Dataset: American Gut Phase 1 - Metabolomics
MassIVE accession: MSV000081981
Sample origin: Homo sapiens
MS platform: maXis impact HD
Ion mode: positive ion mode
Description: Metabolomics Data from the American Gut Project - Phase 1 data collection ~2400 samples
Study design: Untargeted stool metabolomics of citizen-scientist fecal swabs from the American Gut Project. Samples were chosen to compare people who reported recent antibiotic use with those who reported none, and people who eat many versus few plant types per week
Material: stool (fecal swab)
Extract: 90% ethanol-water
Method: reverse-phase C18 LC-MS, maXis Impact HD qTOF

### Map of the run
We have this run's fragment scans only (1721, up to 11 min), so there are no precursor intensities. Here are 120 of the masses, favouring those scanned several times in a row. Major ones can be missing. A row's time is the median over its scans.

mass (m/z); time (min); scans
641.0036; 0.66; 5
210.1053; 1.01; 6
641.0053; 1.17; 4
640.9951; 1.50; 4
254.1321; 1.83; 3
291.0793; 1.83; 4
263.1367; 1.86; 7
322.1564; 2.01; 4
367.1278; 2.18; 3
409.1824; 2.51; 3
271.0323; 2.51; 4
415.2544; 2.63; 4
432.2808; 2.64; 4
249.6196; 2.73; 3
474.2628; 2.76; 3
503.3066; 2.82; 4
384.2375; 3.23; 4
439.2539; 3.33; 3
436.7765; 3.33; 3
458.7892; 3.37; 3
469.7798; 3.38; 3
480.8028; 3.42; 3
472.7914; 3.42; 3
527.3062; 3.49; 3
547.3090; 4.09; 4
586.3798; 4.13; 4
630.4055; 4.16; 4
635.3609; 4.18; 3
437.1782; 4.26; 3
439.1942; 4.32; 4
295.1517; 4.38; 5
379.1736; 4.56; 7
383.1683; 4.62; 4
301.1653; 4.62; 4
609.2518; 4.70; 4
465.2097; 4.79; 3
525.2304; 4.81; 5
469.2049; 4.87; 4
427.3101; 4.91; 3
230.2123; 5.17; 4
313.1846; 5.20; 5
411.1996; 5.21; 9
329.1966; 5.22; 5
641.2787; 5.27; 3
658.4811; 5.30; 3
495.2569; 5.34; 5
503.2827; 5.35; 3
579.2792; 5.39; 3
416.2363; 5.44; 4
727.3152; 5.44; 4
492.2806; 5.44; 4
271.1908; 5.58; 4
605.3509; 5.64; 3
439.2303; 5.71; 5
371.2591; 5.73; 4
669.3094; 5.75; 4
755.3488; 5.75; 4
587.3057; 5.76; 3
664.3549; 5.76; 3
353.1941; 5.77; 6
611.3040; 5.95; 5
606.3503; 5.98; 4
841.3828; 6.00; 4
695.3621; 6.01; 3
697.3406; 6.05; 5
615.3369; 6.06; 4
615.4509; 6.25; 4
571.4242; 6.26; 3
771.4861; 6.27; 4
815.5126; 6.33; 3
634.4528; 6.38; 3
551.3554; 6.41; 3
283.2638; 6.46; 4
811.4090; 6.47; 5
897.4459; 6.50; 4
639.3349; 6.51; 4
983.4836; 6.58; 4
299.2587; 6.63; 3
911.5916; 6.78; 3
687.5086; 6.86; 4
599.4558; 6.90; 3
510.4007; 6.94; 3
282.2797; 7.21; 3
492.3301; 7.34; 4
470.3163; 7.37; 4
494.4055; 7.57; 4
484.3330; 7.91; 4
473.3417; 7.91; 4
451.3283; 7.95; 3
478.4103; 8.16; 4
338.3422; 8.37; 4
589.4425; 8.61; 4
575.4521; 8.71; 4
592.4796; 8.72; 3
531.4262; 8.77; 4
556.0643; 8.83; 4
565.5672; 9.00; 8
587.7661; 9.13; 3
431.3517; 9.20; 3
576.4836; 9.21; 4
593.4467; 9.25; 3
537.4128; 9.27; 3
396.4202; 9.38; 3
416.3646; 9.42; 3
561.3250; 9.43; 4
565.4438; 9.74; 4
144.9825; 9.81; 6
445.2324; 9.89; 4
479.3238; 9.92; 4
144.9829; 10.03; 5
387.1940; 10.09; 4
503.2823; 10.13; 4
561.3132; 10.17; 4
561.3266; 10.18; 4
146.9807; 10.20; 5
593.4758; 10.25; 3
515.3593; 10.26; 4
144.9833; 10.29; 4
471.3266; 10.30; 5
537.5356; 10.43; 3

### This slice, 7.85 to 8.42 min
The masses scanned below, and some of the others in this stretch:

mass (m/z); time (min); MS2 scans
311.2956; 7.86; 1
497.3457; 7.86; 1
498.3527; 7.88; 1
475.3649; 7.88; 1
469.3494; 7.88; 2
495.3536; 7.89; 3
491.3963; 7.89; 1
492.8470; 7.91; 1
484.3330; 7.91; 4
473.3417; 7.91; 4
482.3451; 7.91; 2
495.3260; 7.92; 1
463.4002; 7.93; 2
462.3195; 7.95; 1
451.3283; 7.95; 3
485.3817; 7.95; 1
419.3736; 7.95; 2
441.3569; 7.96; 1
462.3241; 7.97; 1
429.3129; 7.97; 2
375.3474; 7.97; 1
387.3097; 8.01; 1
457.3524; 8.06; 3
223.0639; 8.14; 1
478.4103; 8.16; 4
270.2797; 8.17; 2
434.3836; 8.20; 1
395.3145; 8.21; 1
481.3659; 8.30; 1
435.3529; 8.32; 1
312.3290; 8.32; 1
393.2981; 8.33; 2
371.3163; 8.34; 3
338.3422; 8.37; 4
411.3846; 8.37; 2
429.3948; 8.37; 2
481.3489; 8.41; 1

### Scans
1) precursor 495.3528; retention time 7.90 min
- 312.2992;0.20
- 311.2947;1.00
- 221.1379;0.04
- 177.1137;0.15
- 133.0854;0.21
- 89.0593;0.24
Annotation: Ion formula probably C24H52N2O6P+. A better scan would help confirm this.
Annotated peaks: 311.2947 = C20H39O2+

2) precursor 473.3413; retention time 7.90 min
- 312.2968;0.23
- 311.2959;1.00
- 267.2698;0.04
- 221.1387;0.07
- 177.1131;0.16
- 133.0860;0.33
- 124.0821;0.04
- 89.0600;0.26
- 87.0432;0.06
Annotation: Ion formula probably C31H46NaO2+. A better scan would help confirm this.

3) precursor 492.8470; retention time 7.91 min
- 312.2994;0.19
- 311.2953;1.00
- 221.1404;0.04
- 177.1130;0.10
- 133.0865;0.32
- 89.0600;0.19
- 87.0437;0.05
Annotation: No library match. No formula scored well. Low-mass fragments fit 89.0600 C4H9O2+. Possible markers: 89.0600 (polyethylene glycol unit).

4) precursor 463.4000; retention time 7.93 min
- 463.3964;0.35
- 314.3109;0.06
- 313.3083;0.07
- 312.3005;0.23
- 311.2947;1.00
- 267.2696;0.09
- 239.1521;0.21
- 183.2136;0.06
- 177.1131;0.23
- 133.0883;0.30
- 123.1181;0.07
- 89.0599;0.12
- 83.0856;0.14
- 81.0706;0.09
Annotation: C26H55O6+; most likely C26H54O6 as [M+H]+. No structure assigned. Some main peaks are unassigned, so the spectrum may be mixed.

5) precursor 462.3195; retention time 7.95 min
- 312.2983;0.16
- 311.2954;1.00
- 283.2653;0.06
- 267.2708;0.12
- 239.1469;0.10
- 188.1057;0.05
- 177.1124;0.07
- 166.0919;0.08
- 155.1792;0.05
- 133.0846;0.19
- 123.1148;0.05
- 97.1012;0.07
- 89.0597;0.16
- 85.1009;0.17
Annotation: Ion formula probably C27H44NO5+. A better scan would help confirm this.
Candidates for C27H40O5 [M+NH4]+, with the chance of each: Nummularogenin, CC1CCC2(OC1)OC1CC3C4CCC5CC(O)C(=O)CC5(C)C4CC(=O)C3(C)C1C2C 0.07; CC1CCC2(OC1)OC1CC3C4CCC5CC(O)CCC5(C)C4C(=O)C(=O)C3(C)C1C2C 0.06; Kammogenin, CC1CCC2(OC1)OC1CC3C4CC=C5CC(O)C(O)CC5(C)C4CC(=O)C3(C)C1C2C 0.05; CC1COC2(OC3CC4C5CCC6CC(O)CCC6(C)C5CC(=O)C4(C)C3C2C)C(=O)C1 0.03; none of these 0.79
Annotated peaks: 85.1009 = C6H13+; 97.1012 = C7H13+; 155.1792 = C11H23+; 188.1057 = C12H14NO+; 311.2954 = C20H39O2+

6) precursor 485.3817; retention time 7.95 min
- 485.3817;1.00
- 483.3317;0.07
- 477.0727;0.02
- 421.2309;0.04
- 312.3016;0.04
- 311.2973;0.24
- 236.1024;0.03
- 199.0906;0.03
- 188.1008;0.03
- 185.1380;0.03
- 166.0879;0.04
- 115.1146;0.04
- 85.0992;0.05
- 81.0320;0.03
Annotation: Comes out with scan 4, and together they fit one molecule, C26H54O6, as [M+H]+ there and [M+Na]+ here. Going by this scan only: Ion formula probably C28H53O6+. A better scan would help confirm this.

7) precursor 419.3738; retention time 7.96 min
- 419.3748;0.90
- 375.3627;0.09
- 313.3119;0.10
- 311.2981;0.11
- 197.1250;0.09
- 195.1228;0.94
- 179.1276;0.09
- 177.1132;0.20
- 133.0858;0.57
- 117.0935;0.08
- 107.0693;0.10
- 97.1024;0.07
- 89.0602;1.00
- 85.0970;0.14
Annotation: [M+H]+ of C24H50O5; a weak lead is 2-[2-[2-(2-hexadecoxyethoxy)ethoxy]ethoxy]ethanol, CCCCCCCCCCCCCCCCOCCOCCOCCOCCO or something close to it. A better scan would help confirm this.
Annotated peaks: 107.0693 = C4H11O3+; 179.1276 = C8H19O4+; 195.1228 = C8H19O5+; 419.3748 = precursor

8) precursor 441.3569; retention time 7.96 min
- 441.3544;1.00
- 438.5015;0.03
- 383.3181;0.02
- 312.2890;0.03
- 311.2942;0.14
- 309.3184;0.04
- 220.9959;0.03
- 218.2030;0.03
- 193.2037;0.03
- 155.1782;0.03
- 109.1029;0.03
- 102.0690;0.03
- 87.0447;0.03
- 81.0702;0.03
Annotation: Comes out with scan 7, and the two masses fit one molecule, C24H50O5, as [M+H]+ there and [M+Na]+ here. Going by this scan only: Ion formula probably C26H49O5+. A better scan would help confirm this.

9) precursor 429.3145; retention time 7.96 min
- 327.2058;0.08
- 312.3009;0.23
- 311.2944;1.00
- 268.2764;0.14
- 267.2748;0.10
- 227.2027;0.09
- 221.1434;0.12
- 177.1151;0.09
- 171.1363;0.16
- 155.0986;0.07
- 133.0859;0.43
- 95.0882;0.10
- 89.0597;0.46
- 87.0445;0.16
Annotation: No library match. No formula scored well. Low-mass fragments fit 89.0597 C4H9O2+, 87.0445 C4H7O2+. Possible markers: 89.0597 (polyethylene glycol unit).

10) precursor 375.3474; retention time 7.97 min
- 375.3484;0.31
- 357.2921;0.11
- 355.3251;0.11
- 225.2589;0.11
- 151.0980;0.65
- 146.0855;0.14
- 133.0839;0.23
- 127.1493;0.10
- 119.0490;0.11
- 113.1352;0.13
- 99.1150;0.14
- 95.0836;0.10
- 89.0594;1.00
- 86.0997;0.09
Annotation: Ion formula C22H47O4+; adduct and structure open. A better scan would help confirm this.

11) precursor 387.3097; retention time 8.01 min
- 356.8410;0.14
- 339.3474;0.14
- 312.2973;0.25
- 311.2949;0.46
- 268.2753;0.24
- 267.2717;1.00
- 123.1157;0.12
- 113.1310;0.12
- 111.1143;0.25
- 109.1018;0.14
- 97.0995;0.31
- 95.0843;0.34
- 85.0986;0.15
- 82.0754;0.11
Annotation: Ion formula probably C22H43O5+. A better scan would help confirm this. Some main peaks are unassigned, so the spectrum may be mixed.

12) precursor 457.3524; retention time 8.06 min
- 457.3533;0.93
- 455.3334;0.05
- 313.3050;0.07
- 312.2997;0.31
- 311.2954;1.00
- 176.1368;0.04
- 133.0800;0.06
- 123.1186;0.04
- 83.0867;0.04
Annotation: Ion formula probably C26H49O6+.
Candidates for C26H48O6 [M+H]+, with the chance of each: 6-(2-octadecanoyloxyethoxy)-6-oxohexanoic acid, CCCCCCCCCCCCCCCCCC(=O)OCCOC(=O)CCCCC(=O)O 0.46; none of these 0.54
Annotated peaks: 311.2954 = C20H39O2+; 457.3533 = precursor

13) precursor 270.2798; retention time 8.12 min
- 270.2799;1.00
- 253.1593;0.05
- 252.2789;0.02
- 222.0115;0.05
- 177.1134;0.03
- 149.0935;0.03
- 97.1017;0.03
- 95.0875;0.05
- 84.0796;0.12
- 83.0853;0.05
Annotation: Ion formula probably C17H36NO+.

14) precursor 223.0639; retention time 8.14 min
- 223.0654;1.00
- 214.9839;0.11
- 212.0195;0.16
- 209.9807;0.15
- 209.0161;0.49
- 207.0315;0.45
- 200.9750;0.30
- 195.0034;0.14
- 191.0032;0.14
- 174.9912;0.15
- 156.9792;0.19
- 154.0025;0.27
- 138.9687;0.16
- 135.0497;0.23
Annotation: Likely siloxane background ion. A better scan would help confirm this.

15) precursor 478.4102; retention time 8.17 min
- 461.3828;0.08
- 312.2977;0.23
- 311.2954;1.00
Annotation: Ion formula C26H56NO6+; adduct and structure open. Some main peaks are unassigned, so the spectrum may be mixed.

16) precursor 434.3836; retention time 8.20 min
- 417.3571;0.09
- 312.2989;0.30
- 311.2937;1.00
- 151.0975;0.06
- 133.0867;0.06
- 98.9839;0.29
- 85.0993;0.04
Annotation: Ion formula C24H52NO5+; adduct and structure open. Some main peaks are unassigned, so the spectrum may be mixed.

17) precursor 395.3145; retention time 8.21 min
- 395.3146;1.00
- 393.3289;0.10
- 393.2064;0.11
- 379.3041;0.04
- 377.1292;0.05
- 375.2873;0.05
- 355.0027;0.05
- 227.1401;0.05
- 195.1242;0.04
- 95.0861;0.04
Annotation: Ion formula probably C24H43O4+. A better scan would help confirm this.

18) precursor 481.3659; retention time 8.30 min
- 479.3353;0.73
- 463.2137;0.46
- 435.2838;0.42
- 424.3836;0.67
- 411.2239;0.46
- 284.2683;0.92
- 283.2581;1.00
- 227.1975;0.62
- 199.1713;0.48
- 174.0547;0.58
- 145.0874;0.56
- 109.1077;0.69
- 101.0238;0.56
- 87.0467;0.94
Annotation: Ion formula probably C30H50NaO3+. This ion alone may not settle the call.

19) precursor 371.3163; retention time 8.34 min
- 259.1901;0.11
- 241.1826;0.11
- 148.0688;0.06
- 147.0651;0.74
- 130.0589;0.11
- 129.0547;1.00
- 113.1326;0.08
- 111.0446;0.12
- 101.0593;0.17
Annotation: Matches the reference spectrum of Di(2-ethylhexyl) adipate. Formula C22H42O4, ion [M+H]+, structure CCCCC(CC)COC(=O)CCCCC(=O)OCC(CC)CCCC. Isomers are not excluded. (Fatty Acyls).
Annotated peaks: 101.0593 = C5H9O2+; 111.0446 = C6H7O2+; 129.0547 = C6H9O3+; 147.0651 = C6H11O4+; 259.1901 = C14H27O4+ from *OC(=O)CCCCC(=O)OCC(CC)CCCC

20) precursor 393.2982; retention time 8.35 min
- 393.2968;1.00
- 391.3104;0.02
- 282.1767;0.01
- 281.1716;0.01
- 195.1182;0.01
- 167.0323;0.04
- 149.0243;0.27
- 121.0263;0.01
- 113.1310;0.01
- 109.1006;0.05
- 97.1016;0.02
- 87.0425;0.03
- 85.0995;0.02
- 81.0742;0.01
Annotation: Appears at about the same time as scan 19, and together they fit one molecule, C22H42O4, as [M+H]+ there and [M+Na]+ here. Going by this scan only: Ion formula probably C24H41O4+. A better scan would help confirm this.

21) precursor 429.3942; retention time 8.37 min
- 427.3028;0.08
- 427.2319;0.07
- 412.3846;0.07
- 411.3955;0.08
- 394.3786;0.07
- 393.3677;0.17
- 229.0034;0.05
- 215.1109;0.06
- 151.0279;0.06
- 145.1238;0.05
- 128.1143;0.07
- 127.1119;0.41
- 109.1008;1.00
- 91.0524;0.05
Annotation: Ion formula C26H53O4+; adduct and structure open. A better scan would help confirm this.
Annotated peaks: 109.1008 = C8H13+; 127.1119 = C8H15O+

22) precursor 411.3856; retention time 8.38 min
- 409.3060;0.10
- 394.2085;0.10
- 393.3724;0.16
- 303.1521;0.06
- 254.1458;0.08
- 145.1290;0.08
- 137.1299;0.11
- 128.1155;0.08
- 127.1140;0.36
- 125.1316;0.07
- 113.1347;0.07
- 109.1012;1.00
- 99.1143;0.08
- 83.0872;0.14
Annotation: Ion formula C26H51O3+; adduct and structure open. A better scan would help confirm this.
Candidates for C26H50O3 [M+H]+, with the chance of each: 4-(oxolan-2-yl)butan-2-yl octadecanoate, CCCCCCCCCCCCCCCCCC(=O)OC(C)CCC1CCCO1 0.15; 6-(oxiran-2-yl)hexyl octadecanoate, CCCCCCCCCCCCCCCCCC(=O)OCCCCCCC1CO1 0.06; octyl (Z,12R)-12-hydroxyoctadec-9-enoate, CCCCCCCCOC(=O)CCCCCCCC=CCC(O)CCCCCC 0.03; none of these 0.76
Annotated peaks: 109.1012 = C8H13+; 125.1316 = C9H17+; 393.3724 = C26H49O2+

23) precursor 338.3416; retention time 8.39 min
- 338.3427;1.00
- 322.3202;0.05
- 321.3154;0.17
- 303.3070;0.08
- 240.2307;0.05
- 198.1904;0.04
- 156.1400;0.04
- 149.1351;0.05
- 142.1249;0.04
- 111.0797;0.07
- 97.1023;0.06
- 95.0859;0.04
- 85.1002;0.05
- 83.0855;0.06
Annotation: Likely the lipid FA 22:1 amide (C22H43NO, [M+H]+).

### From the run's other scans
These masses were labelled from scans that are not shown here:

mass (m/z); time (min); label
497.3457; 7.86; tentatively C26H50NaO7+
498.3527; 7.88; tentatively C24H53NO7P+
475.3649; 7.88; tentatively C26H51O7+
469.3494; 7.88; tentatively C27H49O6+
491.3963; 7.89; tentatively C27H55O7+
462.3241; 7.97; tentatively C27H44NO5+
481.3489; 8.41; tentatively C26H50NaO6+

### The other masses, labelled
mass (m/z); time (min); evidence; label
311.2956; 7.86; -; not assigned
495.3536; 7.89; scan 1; tentatively C24H52N2O6P+
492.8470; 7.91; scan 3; not assigned
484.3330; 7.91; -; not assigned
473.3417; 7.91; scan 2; tentatively C31H46NaO2+
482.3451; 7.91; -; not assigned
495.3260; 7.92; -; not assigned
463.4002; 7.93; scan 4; probably C26H54O6 [M+H]+ (the spectrum may be mixed)
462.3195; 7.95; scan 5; tentatively C27H44NO5+
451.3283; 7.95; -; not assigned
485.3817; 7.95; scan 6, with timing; tentatively C28H53O6+, though it may just be [M+Na]+ of the molecule that gives 463.4002 (C26H54O6)
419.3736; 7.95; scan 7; tentatively 2-[2-[2-(2-hexadecoxyethoxy)ethoxy]ethoxy]ethanol or an isomer, C24H50O5 [M+H]+, usually a lab contaminant
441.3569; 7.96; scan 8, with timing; tentatively C26H49O5+, though it may just be [M+Na]+ of the molecule that gives 419.3736 (C24H50O5), usually a lab contaminant
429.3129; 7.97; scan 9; not assigned
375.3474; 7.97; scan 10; probably C22H47O4+
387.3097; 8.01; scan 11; tentatively C22H43O5+ (the spectrum may be mixed)
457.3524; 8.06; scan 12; tentatively C26H49O6+
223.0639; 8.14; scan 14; probably a siloxane background ion
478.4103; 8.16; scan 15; probably C26H56NO6+ (the spectrum may be mixed)
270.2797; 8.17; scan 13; tentatively C17H36NO+
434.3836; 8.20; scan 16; probably C24H52NO5+ (the spectrum may be mixed)
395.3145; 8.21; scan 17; tentatively C24H43O4+
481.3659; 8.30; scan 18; tentatively C30H50NaO3+
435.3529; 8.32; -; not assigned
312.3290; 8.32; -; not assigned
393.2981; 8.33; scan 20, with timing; tentatively C24H41O4+, though it may just be [M+Na]+ of the molecule that gives 371.3163 (putatively Di(2-ethylhexyl) adipate), usually a lab contaminant
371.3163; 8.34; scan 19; putatively Di(2-ethylhexyl) adipate, C22H42O4 [M+H]+, usually a lab contaminant
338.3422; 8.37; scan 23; likely FA 22:1 amide, C22H43NO [M+H]+, usually a lab contaminant
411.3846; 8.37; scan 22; probably C26H51O3+
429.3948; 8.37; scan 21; probably C26H53O4+